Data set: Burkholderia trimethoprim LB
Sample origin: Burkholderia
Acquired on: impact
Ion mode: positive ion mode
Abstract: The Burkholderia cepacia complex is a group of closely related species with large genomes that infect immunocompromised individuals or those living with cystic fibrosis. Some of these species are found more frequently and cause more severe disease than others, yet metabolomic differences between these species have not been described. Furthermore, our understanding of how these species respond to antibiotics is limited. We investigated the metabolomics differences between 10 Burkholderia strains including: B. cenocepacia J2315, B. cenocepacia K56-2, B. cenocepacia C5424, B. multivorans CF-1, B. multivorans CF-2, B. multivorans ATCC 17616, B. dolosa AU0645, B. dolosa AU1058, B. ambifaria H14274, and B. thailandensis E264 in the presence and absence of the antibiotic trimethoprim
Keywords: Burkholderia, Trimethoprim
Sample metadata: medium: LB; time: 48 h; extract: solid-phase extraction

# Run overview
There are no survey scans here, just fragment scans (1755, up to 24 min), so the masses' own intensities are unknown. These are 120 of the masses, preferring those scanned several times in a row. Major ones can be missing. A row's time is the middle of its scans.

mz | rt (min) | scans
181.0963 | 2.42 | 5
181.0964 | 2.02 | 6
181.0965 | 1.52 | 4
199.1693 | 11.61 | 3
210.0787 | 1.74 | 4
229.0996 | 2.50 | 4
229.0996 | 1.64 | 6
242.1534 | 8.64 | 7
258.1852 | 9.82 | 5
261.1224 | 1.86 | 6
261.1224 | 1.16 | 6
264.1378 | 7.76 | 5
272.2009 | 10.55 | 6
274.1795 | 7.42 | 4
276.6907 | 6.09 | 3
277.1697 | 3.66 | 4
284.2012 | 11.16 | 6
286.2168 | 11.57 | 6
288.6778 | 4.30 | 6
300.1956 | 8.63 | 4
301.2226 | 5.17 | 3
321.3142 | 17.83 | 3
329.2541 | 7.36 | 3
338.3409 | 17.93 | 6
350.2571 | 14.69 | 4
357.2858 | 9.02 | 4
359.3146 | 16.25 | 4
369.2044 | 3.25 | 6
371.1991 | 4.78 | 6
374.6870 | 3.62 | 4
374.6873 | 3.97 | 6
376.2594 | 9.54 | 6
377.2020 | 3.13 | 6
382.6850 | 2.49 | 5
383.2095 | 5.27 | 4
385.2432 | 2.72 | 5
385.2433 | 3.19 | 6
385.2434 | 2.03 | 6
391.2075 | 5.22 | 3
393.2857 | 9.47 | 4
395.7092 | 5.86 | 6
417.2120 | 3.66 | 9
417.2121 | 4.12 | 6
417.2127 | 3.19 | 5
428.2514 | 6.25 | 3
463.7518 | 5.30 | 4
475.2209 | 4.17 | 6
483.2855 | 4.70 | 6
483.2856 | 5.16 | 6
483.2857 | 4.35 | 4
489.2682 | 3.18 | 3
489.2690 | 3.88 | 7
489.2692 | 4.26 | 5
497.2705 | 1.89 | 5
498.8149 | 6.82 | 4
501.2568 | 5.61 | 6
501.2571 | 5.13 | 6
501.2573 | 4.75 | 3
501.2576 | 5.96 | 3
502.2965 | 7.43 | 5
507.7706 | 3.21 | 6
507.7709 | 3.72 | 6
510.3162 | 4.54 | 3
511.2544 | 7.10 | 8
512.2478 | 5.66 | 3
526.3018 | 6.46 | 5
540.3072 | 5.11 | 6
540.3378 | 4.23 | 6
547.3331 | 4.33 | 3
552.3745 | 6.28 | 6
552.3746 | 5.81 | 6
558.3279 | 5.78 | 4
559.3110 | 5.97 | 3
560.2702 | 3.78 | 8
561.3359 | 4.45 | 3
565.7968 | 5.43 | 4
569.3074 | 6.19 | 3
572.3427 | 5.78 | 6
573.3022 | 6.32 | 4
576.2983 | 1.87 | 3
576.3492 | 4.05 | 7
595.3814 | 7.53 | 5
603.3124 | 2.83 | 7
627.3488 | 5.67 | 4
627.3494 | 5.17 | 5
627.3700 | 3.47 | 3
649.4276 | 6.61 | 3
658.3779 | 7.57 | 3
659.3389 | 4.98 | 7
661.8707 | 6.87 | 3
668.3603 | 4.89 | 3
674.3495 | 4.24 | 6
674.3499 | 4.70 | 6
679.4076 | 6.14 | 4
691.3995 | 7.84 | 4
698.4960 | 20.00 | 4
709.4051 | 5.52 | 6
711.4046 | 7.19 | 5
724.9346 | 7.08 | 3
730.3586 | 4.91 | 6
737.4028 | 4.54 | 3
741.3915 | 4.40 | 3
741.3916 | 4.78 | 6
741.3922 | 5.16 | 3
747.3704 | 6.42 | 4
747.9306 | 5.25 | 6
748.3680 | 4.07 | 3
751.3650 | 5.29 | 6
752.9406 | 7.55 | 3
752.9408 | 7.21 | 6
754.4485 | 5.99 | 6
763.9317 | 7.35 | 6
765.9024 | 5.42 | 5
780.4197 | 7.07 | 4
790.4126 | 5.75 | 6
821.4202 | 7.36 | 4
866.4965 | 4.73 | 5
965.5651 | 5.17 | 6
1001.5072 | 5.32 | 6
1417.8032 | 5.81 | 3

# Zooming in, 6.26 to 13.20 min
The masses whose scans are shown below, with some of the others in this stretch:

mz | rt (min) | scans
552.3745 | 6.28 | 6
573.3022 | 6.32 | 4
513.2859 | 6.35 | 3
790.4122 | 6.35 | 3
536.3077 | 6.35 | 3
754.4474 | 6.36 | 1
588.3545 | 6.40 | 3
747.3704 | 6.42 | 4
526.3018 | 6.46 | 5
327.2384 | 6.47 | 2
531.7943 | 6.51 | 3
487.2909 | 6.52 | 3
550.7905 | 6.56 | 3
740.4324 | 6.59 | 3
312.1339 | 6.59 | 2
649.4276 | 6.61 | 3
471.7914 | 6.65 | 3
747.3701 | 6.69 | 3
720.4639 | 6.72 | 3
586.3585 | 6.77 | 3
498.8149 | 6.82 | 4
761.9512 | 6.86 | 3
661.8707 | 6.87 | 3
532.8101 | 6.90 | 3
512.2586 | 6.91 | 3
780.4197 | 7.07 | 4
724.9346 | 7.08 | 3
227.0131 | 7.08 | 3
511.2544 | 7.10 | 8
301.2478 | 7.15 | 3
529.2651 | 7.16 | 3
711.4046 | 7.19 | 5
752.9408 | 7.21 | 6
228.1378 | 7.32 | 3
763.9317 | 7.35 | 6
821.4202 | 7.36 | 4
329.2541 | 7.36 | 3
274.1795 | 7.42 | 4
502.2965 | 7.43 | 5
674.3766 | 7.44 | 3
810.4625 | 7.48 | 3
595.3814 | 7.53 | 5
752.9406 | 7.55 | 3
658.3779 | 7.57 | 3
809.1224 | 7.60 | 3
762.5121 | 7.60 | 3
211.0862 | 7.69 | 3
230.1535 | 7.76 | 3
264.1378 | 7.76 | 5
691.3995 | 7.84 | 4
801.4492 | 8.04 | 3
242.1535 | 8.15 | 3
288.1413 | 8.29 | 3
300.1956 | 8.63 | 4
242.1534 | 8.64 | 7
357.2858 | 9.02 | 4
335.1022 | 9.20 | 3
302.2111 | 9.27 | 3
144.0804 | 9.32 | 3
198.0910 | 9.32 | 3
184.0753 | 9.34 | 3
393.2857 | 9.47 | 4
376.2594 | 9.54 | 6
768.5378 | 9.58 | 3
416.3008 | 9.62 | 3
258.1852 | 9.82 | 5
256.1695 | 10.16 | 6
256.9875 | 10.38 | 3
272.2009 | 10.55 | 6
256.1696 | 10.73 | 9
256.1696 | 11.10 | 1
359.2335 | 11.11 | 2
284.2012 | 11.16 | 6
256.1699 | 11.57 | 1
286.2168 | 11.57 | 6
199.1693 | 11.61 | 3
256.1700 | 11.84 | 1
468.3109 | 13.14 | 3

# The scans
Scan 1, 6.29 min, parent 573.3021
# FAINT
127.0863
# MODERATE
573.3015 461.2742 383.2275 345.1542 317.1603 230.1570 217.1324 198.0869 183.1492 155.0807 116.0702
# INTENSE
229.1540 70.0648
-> C28H41N6O7+; most likely C28H40N6O7 as [M+H]+. No structure assigned. Estimated probability 0.96.
Assigned peaks: 70.0648 = C4H8N+; 116.0702 = C5H10NO2+; 127.0863 = C6H11N2O+; 155.0807 = C7H11N2O2+; 198.0869 = C8H12N3O3+; 217.1324 = C13H17N2O+; 229.1540 = C11H21N2O3+; 345.1542 = C17H21N4O4+; 383.2275 = C18H31N4O5+; 461.2742 = C24H37N4O5+; 573.3015 = C28H41N6O7+ precursor

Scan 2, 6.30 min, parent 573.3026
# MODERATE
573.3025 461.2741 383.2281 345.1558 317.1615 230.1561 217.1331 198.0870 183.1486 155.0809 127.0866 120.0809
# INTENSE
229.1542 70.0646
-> C28H41N6O7+; most likely C28H40N6O7 as [M+H]+. No structure assigned. Estimated probability 0.96.
Assigned peaks: 70.0646 = C4H8N+; 120.0809 = C8H10N+; 127.0866 = C6H11N2O+; 155.0809 = C7H11N2O2+; 198.0870 = C8H12N3O3+; 217.1331 = C13H17N2O+; 229.1542 = C11H21N2O3+; 345.1558 = C17H21N4O4+; 383.2281 = C18H31N4O5+; 461.2741 = C24H37N4O5+; 573.3025 = C28H41N6O7+ precursor

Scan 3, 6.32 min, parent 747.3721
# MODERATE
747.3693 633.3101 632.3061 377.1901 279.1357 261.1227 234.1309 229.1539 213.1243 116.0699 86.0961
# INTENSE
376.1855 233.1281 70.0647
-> C39H51N6O9+; most likely C39H50N6O9 as [M+H]+. No structure assigned. Estimated probability 0.99.
Assigned peaks: 70.0647 = C4H8N+; 86.0961 = C5H12N+; 116.0699 = C5H10NO2+; 229.1539 = C11H21N2O3+; 233.1281 = C13H17N2O2+; 261.1227 = C14H17N2O3+; 376.1855 = C19H26N3O5+; 632.3061 = C34H42N5O7+; 747.3693 = C39H51N6O9+ precursor
Chance of each structure for C39H50N6O9 [M+H]+: 0.16 CC(C)CC(NC(=O)C(Cc1ccccc1)NC(=O)C1CCC(=O)N1)C(=O)N1CCCC1C(=O)NC(Cc1ccc(O)cc1)C(=O)N1CCCC1C(=O)O (in silico); 0.84 something else

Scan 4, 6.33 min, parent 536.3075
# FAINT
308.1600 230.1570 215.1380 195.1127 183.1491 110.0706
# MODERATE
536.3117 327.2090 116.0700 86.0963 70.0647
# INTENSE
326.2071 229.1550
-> C26H42N5O7+; most likely C26H41N5O7 as [M+H]+. No structure assigned. Estimated probability 0.97.
Assigned peaks: 70.0647 = C4H8N+; 86.0963 = C5H12N+; 110.0706 = C5H8N3+; 116.0700 = C5H10NO2+; 215.1380 = C10H19N2O3+; 229.1550 = C11H21N2O3+; 308.1600 = C15H22N3O4+; 326.2071 = C16H28N3O4+; 536.3117 = C26H42N5O7+ precursor
Chance of each structure for C26H41N5O7 [M+H]+: 0.08 CC(C)CC(NC(=O)C1CCCN1C(=O)C1CCCN1C(=O)C(NC(=O)C1CCC(=O)N1)C(C)C)C(=O)O (in silico); 0.05 CCC(C)C(NC(=O)C1CCCN1C(=O)C1CCCN1C(=O)C(NC(=O)C1CCC(=O)N1)C(C)C)C(=O)O (in silico); 0.87 something else

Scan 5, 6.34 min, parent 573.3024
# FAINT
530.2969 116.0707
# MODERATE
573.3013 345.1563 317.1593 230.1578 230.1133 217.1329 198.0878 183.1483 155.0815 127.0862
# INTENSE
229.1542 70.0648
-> C28H41N6O7+; most likely C28H40N6O7 as [M+H]+. No structure assigned. Estimated probability 0.97.
Assigned peaks: 70.0648 = C4H8N+; 116.0707 = C5H10NO2+; 127.0862 = C6H11N2O+; 155.0815 = C7H11N2O2+; 217.1329 = C13H17N2O+; 229.1542 = C11H21N2O3+; 230.1133 = C9H16N3O4+; 530.2969 = C27H40N5O6+ (HNCO lost); 573.3013 = C28H41N6O7+ precursor

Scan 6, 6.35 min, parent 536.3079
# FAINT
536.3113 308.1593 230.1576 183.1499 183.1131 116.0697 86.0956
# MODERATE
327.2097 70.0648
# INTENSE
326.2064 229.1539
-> C26H42N5O7+; most likely C26H41N5O7 as [M+H]+. No structure assigned. Estimated probability 0.98.
Assigned peaks: 70.0648 = C4H8N+; 86.0956 = C5H12N+; 116.0697 = C5H10NO2+; 229.1539 = C11H21N2O3+; 326.2064 = C16H28N3O4+; 536.3113 = C26H42N5O7+ precursor
Chance of each structure for C26H41N5O7 [M+H]+: 0.08 CC(C)CC(NC(=O)C1CCCN1C(=O)C1CCCN1C(=O)C(NC(=O)C1CCC(=O)N1)C(C)C)C(=O)O (in silico); 0.05 CCC(C)C(NC(=O)C1CCCN1C(=O)C1CCCN1C(=O)C(NC(=O)C1CCC(=O)N1)C(C)C)C(=O)O (in silico); 0.87 something else

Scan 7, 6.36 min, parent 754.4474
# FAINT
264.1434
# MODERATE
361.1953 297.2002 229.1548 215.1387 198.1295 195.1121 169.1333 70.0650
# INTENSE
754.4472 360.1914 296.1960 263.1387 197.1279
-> Ion formula C39H60N7O8+; adduct and structure open. Estimated probability 0.92. Class: Polypeptides.
Assigned peaks: 70.0650 = C4H8N+; 169.1333 = C9H17N2O+; 195.1121 = C10H15N2O2+; 197.1279 = C10H17N2O2+; 215.1387 = C10H19N2O3+; 229.1548 = C11H21N2O3+; 263.1387 = C14H19N2O3+; 296.1960 = C15H26N3O3+; 754.4472 = C39H60N7O8+ precursor

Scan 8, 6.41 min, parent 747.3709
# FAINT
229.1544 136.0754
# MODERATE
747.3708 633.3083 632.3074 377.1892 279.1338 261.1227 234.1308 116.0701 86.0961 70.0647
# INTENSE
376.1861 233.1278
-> C39H51N6O9+; most likely C39H50N6O9 as [M+H]+. No structure assigned. Estimated probability 0.99. Class: Polypeptides.
Assigned peaks: 70.0647 = C4H8N+; 86.0961 = C5H12N+; 116.0701 = C5H10NO2+; 136.0754 = C8H10NO+; 229.1544 = C11H21N2O3+; 233.1278 = C13H17N2O2+; 261.1227 = C14H17N2O3+; 376.1861 = C19H26N3O5+; 632.3074 = C34H42N5O7+; 747.3708 = C39H51N6O9+ precursor
Chance of each structure for C39H50N6O9 [M+H]+: 0.16 CC(C)CC(NC(=O)C(Cc1ccccc1)NC(=O)C1CCC(=O)N1)C(=O)N1CCCC1C(=O)NC(Cc1ccc(O)cc1)C(=O)N1CCCC1C(=O)O (in silico); 0.84 something else

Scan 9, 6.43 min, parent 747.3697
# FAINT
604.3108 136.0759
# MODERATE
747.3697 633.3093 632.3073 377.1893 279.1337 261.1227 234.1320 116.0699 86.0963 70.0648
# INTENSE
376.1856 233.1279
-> C39H51N6O9+; most likely C39H50N6O9 as [M+H]+. No structure assigned. Estimated probability 0.99. Class: Polypeptides.
Assigned peaks: 70.0648 = C4H8N+; 86.0963 = C5H12N+; 116.0699 = C5H10NO2+; 136.0759 = C8H10NO+; 233.1279 = C13H17N2O2+; 261.1227 = C14H17N2O3+; 376.1856 = C19H26N3O5+; 604.3108 = C33H42N5O6+; 632.3073 = C34H42N5O7+; 747.3697 = C39H51N6O9+ precursor
Chance of each structure for C39H50N6O9 [M+H]+: 0.16 CC(C)CC(NC(=O)C(Cc1ccccc1)NC(=O)C1CCC(=O)N1)C(=O)N1CCCC1C(=O)NC(Cc1ccc(O)cc1)C(=O)N1CCCC1C(=O)O (in silico); 0.84 something else

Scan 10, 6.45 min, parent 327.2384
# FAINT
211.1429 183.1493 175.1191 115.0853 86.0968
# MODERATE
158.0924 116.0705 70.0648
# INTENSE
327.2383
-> C16H31N4O3+; most likely C16H30N4O3 as [M+H]+. No structure assigned. Estimated probability 0.94.
Assigned peaks: 70.0648 = C4H8N+; 86.0968 = C5H12N+; 116.0705 = C5H10NO2+; 158.0924 = C6H12N3O2+; 175.1191 = C6H15N4O2+; 211.1429 = C11H19N2O2+; 327.2383 = C16H31N4O3+ precursor

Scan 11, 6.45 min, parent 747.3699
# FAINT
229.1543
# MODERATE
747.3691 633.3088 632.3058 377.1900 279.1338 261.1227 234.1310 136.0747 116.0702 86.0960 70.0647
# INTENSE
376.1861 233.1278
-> C39H51N6O9+; most likely C39H50N6O9 as [M+H]+. No structure assigned. Estimated probability 0.99. Class: Polypeptides.
Assigned peaks: 70.0647 = C4H8N+; 86.0960 = C5H12N+; 116.0702 = C5H10NO2+; 136.0747 = C8H10NO+; 229.1543 = C11H21N2O3+; 233.1278 = C13H17N2O2+; 261.1227 = C14H17N2O3+; 376.1861 = C19H26N3O5+; 632.3058 = C34H42N5O7+; 747.3691 = C39H51N6O9+ precursor
Chance of each structure for C39H50N6O9 [M+H]+: 0.16 CC(C)CC(NC(=O)C(Cc1ccccc1)NC(=O)C1CCC(=O)N1)C(=O)N1CCCC1C(=O)NC(Cc1ccc(O)cc1)C(=O)N1CCCC1C(=O)O (in silico); 0.84 something else

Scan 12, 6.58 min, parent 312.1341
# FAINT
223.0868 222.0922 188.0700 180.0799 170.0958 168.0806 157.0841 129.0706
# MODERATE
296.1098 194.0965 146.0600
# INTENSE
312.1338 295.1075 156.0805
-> Ion formula C17H18N3O3+; adduct and structure open. Estimated probability 0.99.
Assigned peaks: 146.0600 = C9H8NO+; 156.0805 = C11H10N+; 168.0806 = C12H10N+; 170.0958 = C12H12N+; 180.0799 = C13H10N+; 188.0700 = C11H10NO2+; 194.0965 = C14H12N+; 223.0868 = C14H11N2O+ (C3H7NO2 lost); 295.1075 = C17H15N2O3+ (NH3 lost); 312.1338 = C17H18N3O3+ precursor

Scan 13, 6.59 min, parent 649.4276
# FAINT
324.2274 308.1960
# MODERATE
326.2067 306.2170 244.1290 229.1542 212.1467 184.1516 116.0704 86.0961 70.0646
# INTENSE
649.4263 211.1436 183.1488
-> C33H57N6O7+; most likely C33H56N6O7 as [M+H]+. No structure assigned. Estimated probability 0.97.
Assigned peaks: 70.0646 = C4H8N+; 86.0961 = C5H12N+; 116.0704 = C5H10NO2+; 211.1436 = C11H19N2O2+; 229.1542 = C11H21N2O3+; 244.1290 = C10H18N3O4+; 306.2170 = C17H28N3O2+; 308.1960 = C16H26N3O3+; 324.2274 = C17H30N3O3+; 326.2067 = C16H28N3O4+; 649.4263 = C33H57N6O7+ precursor

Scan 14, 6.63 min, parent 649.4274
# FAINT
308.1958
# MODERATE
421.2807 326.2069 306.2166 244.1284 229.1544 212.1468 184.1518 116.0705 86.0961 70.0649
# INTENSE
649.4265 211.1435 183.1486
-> C33H57N6O7+; most likely C33H56N6O7 as [M+H]+. No structure assigned. Estimated probability 0.97.
Assigned peaks: 70.0649 = C4H8N+; 86.0961 = C5H12N+; 116.0705 = C5H10NO2+; 211.1435 = C11H19N2O2+; 229.1544 = C11H21N2O3+; 244.1284 = C10H18N3O4+; 306.2166 = C17H28N3O2+; 308.1958 = C16H26N3O3+; 326.2069 = C16H28N3O4+; 421.2807 = C22H37N4O4+; 649.4265 = C33H57N6O7+ precursor

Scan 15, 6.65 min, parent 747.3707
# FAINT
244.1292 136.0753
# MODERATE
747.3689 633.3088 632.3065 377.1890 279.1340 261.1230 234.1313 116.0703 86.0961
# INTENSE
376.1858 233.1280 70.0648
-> C39H51N6O9+; most likely C39H50N6O9 as [M+H]+. No structure assigned. Estimated probability 0.99.
Assigned peaks: 70.0648 = C4H8N+; 86.0961 = C5H12N+; 116.0703 = C5H10NO2+; 136.0753 = C8H10NO+; 233.1280 = C13H17N2O2+; 244.1292 = C10H18N3O4+; 261.1230 = C14H17N2O3+; 376.1858 = C19H26N3O5+; 632.3065 = C34H42N5O7+; 747.3689 = C39H51N6O9+ precursor
Chance of each structure for C39H50N6O9 [M+H]+: 0.16 CC(C)CC(NC(=O)C(Cc1ccccc1)NC(=O)C1CCC(=O)N1)C(=O)N1CCCC1C(=O)NC(Cc1ccc(O)cc1)C(=O)N1CCCC1C(=O)O (in silico); 0.84 something else

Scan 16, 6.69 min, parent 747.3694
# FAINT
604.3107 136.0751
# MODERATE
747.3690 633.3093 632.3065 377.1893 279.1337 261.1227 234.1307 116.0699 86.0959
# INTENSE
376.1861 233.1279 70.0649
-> C39H51N6O9+; most likely C39H50N6O9 as [M+H]+. No structure assigned. Estimated probability 0.99.
Assigned peaks: 70.0649 = C4H8N+; 86.0959 = C5H12N+; 116.0699 = C5H10NO2+; 136.0751 = C8H10NO+; 233.1279 = C13H17N2O2+; 261.1227 = C14H17N2O3+; 376.1861 = C19H26N3O5+; 604.3107 = C33H42N5O6+; 632.3065 = C34H42N5O7+; 747.3690 = C39H51N6O9+ precursor
Chance of each structure for C39H50N6O9 [M+H]+: 0.16 CC(C)CC(NC(=O)C(Cc1ccccc1)NC(=O)C1CCC(=O)N1)C(=O)N1CCCC1C(=O)NC(Cc1ccc(O)cc1)C(=O)N1CCCC1C(=O)O (in silico); 0.84 something else

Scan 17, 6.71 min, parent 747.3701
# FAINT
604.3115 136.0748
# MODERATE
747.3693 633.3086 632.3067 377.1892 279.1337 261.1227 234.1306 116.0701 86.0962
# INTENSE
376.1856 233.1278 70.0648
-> C39H51N6O9+; most likely C39H50N6O9 as [M+H]+. No structure assigned. Estimated probability 0.99.
Assigned peaks: 70.0648 = C4H8N+; 86.0962 = C5H12N+; 116.0701 = C5H10NO2+; 136.0748 = C8H10NO+; 233.1278 = C13H17N2O2+; 261.1227 = C14H17N2O3+; 376.1856 = C19H26N3O5+; 604.3115 = C33H42N5O6+; 632.3067 = C34H42N5O7+; 747.3693 = C39H51N6O9+ precursor
Chance of each structure for C39H50N6O9 [M+H]+: 0.16 CC(C)CC(NC(=O)C(Cc1ccccc1)NC(=O)C1CCC(=O)N1)C(=O)N1CCCC1C(=O)NC(Cc1ccc(O)cc1)C(=O)N1CCCC1C(=O)O (in silico); 0.84 something else

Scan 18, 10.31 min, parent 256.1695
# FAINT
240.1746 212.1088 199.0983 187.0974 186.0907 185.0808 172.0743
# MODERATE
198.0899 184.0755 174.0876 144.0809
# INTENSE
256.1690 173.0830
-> Ion formula C17H22NO+; adduct and structure open. Estimated probability 1.00. Class: Quinolines and derivatives.
Assigned peaks: 144.0809 = C10H10N+; 172.0743 = C11H10NO+ (C6H12 lost); 173.0830 = C11H11NO+•; 184.0755 = C12H10NO+ (C5H12 lost); 186.0907 = C12H12NO+ (C5H10 lost); 198.0899 = C13H12NO+ (C4H10 lost); 256.1690 = C17H22NO+ precursor

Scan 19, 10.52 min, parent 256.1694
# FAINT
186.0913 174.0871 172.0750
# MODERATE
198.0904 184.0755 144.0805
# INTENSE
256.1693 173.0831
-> Putatively 2-(2-Heptenyl)-3-methyl-4-quinolinol (C17H21NO, [M+H]+): CCCCC=CCc1[nH]c2ccccc2c(=O)c1C.
Assigned peaks: 144.0805 = C10H10N+; 172.0750 = C11H10NO+ (C6H12 lost); 173.0831 = C11H11NO+•; 184.0755 = C12H10NO+ (C5H12 lost); 186.0913 = C12H12NO+ (C5H10 lost); 198.0904 = C13H12NO+ (C4H10 lost); 256.1693 = C17H22NO+ precursor

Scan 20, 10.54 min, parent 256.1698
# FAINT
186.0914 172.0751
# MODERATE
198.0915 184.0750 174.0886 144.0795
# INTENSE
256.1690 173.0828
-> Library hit: 2-(2-Heptenyl)-3-methyl-4-quinolinol; C17H21NO; [M+H]+; CCCCC=CCc1[nH]c2ccccc2c(=O)c1C.
Assigned peaks: 144.0795 = C10H10N+; 172.0751 = C11H10NO+ (C6H12 lost); 173.0828 = C11H11NO+•; 184.0750 = C12H10NO+ (C5H12 lost); 186.0914 = C12H12NO+ (C5H10 lost); 198.0915 = C13H12NO+ (C4H10 lost); 256.1690 = C17H22NO+ precursor

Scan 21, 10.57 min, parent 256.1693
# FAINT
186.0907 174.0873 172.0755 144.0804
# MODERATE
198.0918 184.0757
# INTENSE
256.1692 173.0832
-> 2-(2-Heptenyl)-3-methyl-4-quinolinol, C17H21NO, [M+H]+, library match (level 2). SMILES c1(=O)c(C)c(CC=CCCCC)[nH]c2ccccc12.
Assigned peaks: 144.0804 = C10H10N+; 172.0755 = C11H10NO+ (C6H12 lost); 173.0832 = C11H11NO+•; 184.0757 = C12H10NO+ (C5H12 lost); 186.0907 = C12H12NO+ (C5H10 lost); 198.0918 = C13H12NO+ (C4H10 lost); 256.1692 = C17H22NO+ precursor

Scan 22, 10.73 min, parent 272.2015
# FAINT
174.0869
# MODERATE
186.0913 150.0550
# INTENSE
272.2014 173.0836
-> C18H26NO+; most likely C18H25NO as [M+H]+. No structure assigned. Estimated probability 0.99. Class: Quinolines and derivatives.
Assigned peaks: 173.0836 = C11H11NO+•; 186.0913 = C12H12NO+ (C6H14 lost); 272.2014 = C18H26NO+ precursor
Chance of each structure for C18H25NO [M+H]+: 0.19 3-methyl-2-octyl-1H-quinolin-4-one, CCCCCCCCc1[nH]c2ccccc2c(=O)c1C; 0.16 1-methyl-2-octylquinolin-4-one, CCCCCCCCc1cc(=O)c2ccccc2n1C; 0.03 3-methyl-2-(3-methylheptyl)-1H-quinolin-4-one, CCCCC(C)CCc1[nH]c2ccccc2c(=O)c1C; 0.62 something else

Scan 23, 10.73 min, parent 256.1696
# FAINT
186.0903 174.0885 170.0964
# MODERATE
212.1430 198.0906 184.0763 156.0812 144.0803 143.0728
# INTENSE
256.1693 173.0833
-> C17H21NO, [M+H]+: 2-(2-Heptenyl)-3-methyl-4-quinolinol or an isomer (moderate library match). CCCCC=CCc1[nH]c2ccccc2c(=O)c1C.
Assigned peaks: 144.0803 = C10H10N+; 173.0833 = C11H11NO+•; 184.0763 = C12H10NO+ (C5H12 lost); 186.0903 = C12H12NO+ (C5H10 lost); 198.0906 = C13H12NO+ (C4H10 lost); 256.1693 = C17H22NO+ precursor

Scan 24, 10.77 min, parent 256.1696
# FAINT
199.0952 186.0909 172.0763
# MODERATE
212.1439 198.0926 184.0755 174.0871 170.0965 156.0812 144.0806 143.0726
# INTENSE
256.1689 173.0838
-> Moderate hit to 2-(2-Heptenyl)-3-methyl-4-quinolinol, Cc1c(CC=CCCCC)[nH]c2ccccc2c1=O; C17H21NO as [M+H]+. The formula is firmer than the structure.
Assigned peaks: 144.0806 = C10H10N+; 172.0763 = C11H10NO+ (C6H12 lost); 173.0838 = C11H11NO+•; 184.0755 = C12H10NO+ (C5H12 lost); 186.0909 = C12H12NO+ (C5H10 lost); 256.1689 = C17H22NO+ precursor

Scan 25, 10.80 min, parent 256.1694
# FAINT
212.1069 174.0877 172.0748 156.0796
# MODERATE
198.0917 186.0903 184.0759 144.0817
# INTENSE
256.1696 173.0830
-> Ion formula C17H22NO+; adduct and structure open. Estimated probability 1.00.
Assigned peaks: 156.0796 = C11H10N+; 172.0748 = C11H10NO+ (C6H12 lost); 173.0830 = C11H11NO+•; 184.0759 = C12H10NO+ (C5H12 lost); 186.0903 = C12H12NO+ (C5H10 lost); 198.0917 = C13H12NO+ (C4H10 lost); 212.1069 = C14H14NO+ (C3H8 lost); 256.1696 = C17H22NO+ precursor

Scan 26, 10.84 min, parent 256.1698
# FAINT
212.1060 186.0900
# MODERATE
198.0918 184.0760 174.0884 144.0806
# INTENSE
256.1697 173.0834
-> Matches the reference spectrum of 2-(2-Heptenyl)-3-methyl-4-quinolinol. Formula C17H21NO, ion [M+H]+, structure O=c1c(C)c(CC=CCCCC)[nH]c2ccccc12.
Assigned peaks: 144.0806 = C10H10N+; 173.0834 = C11H11NO+•; 184.0760 = C12H10NO+ (C5H12 lost); 186.0900 = C12H12NO+ (C5H10 lost); 198.0918 = C13H12NO+ (C4H10 lost); 212.1060 = C14H14NO+ (C3H8 lost); 256.1697 = C17H22NO+ precursor

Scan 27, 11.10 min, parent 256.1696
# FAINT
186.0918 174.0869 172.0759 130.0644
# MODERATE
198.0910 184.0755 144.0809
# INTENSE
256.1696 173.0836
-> Putatively 2-(2-Heptenyl)-3-methyl-4-quinolinol (C17H21NO, [M+H]+): CCCCC=CCc1[nH]c2ccccc2c(=O)c1C.
Assigned peaks: 130.0644 = C9H8N+; 144.0809 = C10H10N+; 172.0759 = C11H10NO+ (C6H12 lost); 173.0836 = C11H11NO+•; 184.0755 = C12H10NO+ (C5H12 lost); 186.0918 = C12H12NO+ (C5H10 lost); 198.0910 = C13H12NO+ (C4H10 lost); 256.1696 = C17H22NO+ precursor

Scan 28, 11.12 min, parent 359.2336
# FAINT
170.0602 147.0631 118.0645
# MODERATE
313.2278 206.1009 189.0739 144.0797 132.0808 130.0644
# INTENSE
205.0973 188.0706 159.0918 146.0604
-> Neutral formula C21H30N2O3 ([M+H]+); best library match C10:0 N-Acyl Tryptophan, SMILES CCCCCCCCCC(=O)NC(Cc1c[nH]c2ccccc12)C(=O)O.
Assigned peaks: 118.0645 = C8H8N+; 130.0644 = C9H8N+ indolylmethyl (quinolinium); 132.0808 = C9H10N+; 144.0797 = C10H10N+; 146.0604 = C9H8NO+; 159.0918 = C10H11N2+ tryptophan immonium; 170.0602 = C11H8NO+; 188.0706 = C11H10NO2+; 205.0973 = C11H13N2O2+; 313.2278 = C20H29N2O+ (CH2O2 lost)

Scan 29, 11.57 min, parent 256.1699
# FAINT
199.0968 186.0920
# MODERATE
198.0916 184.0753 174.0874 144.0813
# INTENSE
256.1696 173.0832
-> Ion formula C17H22NO+; adduct and structure open. Estimated probability 1.00.
Assigned peaks: 144.0813 = C10H10N+; 173.0832 = C11H11NO+•; 184.0753 = C12H10NO+ (C5H12 lost); 186.0920 = C12H12NO+ (C5H10 lost); 198.0916 = C13H12NO+ (C4H10 lost); 256.1696 = C17H22NO+ precursor

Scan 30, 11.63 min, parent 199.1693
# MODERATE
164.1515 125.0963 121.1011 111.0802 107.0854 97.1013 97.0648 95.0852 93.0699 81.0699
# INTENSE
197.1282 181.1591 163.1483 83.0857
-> Ion formula C12H23O2+; adduct and structure open. Estimated probability 1.00.
Assigned peaks: 81.0699 = C6H9+; 83.0857 = C6H11+; 93.0699 = C7H9+; 95.0852 = C7H11+; 97.0648 = C6H9O+; 97.1013 = C7H13+; 107.0854 = C8H11+; 111.0802 = C7H11O+ (C5H12O lost); 121.1011 = C9H13+; 125.0963 = C8H13O+ (C4H10O lost); 163.1483 = C12H19+ (2 H2O lost); 181.1591 = C12H21O+ (H2O lost)

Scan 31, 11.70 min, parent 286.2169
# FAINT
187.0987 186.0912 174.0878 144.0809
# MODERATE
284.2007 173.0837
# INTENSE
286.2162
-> [M+H]+ of HMNQ (C19H27NO); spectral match. CCCCCCCCCc1nc2ccccc2c(O)c1C.
Assigned peaks: 144.0809 = C10H10N+; 173.0837 = C11H11NO+•; 186.0912 = C12H12NO+; 286.2162 = C19H28NO+ precursor

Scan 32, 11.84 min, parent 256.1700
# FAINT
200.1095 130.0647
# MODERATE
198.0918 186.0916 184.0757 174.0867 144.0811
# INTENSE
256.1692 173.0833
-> Neutral formula C17H21NO ([M+H]+); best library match 2-(2-Heptenyl)-3-methyl-4-quinolinol, SMILES C(=CCCCC)Cc1[nH]c2ccccc2c(=O)c1C.
Assigned peaks: 130.0647 = C9H8N+; 144.0811 = C10H10N+; 173.0833 = C11H11NO+•; 184.0757 = C12H10NO+ (C5H12 lost); 186.0916 = C12H12NO+ (C5H10 lost); 198.0918 = C13H12NO+ (C4H10 lost); 256.1692 = C17H22NO+ precursor

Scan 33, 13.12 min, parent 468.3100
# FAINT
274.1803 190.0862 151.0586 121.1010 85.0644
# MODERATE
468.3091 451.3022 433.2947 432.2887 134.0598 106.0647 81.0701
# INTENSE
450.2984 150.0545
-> C29H42NO4+; most likely C29H41NO4 as [M+H]+. No structure assigned. Estimated probability 0.91. Class: Prenol lipids.
Assigned peaks: 81.0701 = C6H9+; 85.0644 = C5H9O+; 106.0647 = C7H8N+; 121.1010 = C9H13+; 134.0598 = C8H8NO+; 150.0545 = C8H8NO2+; 190.0862 = C11H12NO2+; 274.1803 = C17H24NO2+; 432.2887 = C29H38NO2+ (2 H2O lost); 450.2984 = C29H40NO3+ (H2O lost); 468.3091 = C29H42NO4+ precursor
Chance of each structure for C29H41NO4 [M+H]+: 0.48 Xanthomonic acid, CC(=CCCC(C)=CCc1cc(C(=O)O)ccc1N)CCC=C(C)CCC=C(C)CCC(=O)O; 0.52 something else

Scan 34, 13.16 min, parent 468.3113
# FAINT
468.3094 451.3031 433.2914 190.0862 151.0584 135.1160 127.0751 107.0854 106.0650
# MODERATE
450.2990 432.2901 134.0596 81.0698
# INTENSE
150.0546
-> Ion formula C29H42NO4+; adduct and structure open. Estimated probability 0.99. Class: Prenol lipids.
Assigned peaks: 81.0698 = C6H9+; 106.0650 = C7H8N+; 107.0854 = C8H11+; 127.0751 = C7H11O2+; 134.0596 = C8H8NO+; 135.1160 = C10H15+; 150.0546 = C8H8NO2+; 190.0862 = C11H12NO2+; 432.2901 = C29H38NO2+ (2 H2O lost); 450.2990 = C29H40NO3+ (H2O lost); 468.3094 = C29H42NO4+ precursor

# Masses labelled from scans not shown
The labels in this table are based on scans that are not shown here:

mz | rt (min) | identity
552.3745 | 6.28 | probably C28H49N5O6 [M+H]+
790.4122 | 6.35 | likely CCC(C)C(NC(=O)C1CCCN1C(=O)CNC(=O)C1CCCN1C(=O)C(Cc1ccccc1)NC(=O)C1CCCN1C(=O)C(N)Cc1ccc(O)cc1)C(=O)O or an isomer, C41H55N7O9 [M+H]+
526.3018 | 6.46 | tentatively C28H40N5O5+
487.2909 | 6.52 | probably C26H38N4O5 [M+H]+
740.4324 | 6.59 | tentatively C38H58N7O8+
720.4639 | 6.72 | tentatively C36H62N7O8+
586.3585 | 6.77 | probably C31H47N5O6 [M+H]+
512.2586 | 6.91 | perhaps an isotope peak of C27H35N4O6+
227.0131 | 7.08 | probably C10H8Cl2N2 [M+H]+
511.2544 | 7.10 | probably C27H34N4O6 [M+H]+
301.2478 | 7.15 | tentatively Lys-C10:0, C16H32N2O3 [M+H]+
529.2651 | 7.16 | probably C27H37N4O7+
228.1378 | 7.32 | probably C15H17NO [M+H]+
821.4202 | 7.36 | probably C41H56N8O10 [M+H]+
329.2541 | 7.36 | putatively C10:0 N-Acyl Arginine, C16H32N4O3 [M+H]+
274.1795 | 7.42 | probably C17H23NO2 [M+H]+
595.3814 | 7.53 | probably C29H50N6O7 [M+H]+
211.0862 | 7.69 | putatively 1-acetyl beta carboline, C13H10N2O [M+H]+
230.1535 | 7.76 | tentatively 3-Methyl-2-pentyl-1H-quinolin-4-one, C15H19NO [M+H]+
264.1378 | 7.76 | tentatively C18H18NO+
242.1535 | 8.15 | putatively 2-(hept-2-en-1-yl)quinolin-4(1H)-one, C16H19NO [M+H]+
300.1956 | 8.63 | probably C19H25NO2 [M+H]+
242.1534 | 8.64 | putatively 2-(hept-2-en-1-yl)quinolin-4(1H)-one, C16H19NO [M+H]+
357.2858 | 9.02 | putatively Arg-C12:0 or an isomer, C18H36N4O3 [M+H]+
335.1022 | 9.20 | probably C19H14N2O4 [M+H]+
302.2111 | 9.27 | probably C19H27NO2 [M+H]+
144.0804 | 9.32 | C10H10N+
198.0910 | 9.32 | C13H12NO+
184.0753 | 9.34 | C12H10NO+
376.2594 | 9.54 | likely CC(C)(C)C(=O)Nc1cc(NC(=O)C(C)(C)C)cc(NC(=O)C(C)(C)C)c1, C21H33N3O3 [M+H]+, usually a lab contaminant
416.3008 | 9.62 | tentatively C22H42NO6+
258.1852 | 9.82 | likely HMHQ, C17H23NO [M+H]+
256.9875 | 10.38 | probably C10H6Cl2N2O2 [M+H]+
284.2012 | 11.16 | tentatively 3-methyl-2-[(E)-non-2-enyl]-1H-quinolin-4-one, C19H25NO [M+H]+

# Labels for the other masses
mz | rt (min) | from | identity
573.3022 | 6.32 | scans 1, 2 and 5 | probably C28H40N6O7 [M+H]+
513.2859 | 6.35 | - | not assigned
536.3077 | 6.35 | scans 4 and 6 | probably C26H41N5O7 [M+H]+
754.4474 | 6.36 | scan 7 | C39H60N7O8+
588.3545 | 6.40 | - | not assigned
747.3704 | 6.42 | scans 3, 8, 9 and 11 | probably C39H50N6O9 [M+H]+
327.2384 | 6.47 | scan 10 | probably C16H30N4O3 [M+H]+
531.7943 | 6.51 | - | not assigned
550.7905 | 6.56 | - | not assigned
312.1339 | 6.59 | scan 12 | C17H18N3O3+
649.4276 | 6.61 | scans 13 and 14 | probably C33H56N6O7 [M+H]+
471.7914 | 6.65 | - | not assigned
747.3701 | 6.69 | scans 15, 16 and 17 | probably C39H50N6O9 [M+H]+
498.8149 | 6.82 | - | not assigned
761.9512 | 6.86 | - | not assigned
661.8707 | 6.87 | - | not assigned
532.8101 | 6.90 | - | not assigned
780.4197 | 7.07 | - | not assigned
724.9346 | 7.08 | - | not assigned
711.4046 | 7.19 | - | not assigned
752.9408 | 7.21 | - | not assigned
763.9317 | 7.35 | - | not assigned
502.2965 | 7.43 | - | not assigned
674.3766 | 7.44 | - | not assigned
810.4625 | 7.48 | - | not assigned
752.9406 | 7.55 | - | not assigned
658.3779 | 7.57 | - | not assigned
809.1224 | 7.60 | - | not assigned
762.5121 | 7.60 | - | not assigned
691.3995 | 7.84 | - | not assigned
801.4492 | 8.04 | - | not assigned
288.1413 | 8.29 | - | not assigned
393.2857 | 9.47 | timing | probably [M+NH4]+ of the molecule that gives 376.2594 (C21H33N3O3), usually a lab contaminant
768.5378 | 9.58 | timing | probably [2M+NH4]+ of the molecule that gives 376.2594 (C21H33N3O3), usually a lab contaminant
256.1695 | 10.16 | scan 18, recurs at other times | C17H22NO+ (perhaps background, or a peak's tail)
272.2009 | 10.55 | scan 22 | probably C18H25NO [M+H]+
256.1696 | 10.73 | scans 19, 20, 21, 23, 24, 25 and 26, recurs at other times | putatively 2-(2-Heptenyl)-3-methyl-4-quinolinol, C17H21NO [M+H]+ (perhaps background, or a peak's tail)
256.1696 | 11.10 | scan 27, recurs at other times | putatively 2-(2-Heptenyl)-3-methyl-4-quinolinol, C17H21NO [M+H]+ (perhaps background, or a peak's tail)
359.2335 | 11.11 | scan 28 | putatively C10:0 N-Acyl Tryptophan, C21H30N2O3 [M+H]+
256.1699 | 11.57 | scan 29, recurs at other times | C17H22NO+ (perhaps background, or a peak's tail)
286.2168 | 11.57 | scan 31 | putatively HMNQ, C19H27NO [M+H]+
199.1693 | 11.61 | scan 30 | C12H23O2+
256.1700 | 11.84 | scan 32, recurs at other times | putatively 2-(2-Heptenyl)-3-methyl-4-quinolinol, C17H21NO [M+H]+ (perhaps background, or a peak's tail)
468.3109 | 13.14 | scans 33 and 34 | probably C29H41NO4 [M+H]+

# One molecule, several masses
- At 9.54 min, 3 masses probably come from one molecule, likely CC(C)(C)C(=O)Nc1cc(NC(=O)C(C)(C)C)cc(NC(=O)C(C)(C)C)c1 (C21H33N3O3), usually a lab contaminant: 376.2594 [M+H]+, 393.2857 [M+NH4]+ and 768.5378 [2M+NH4]+.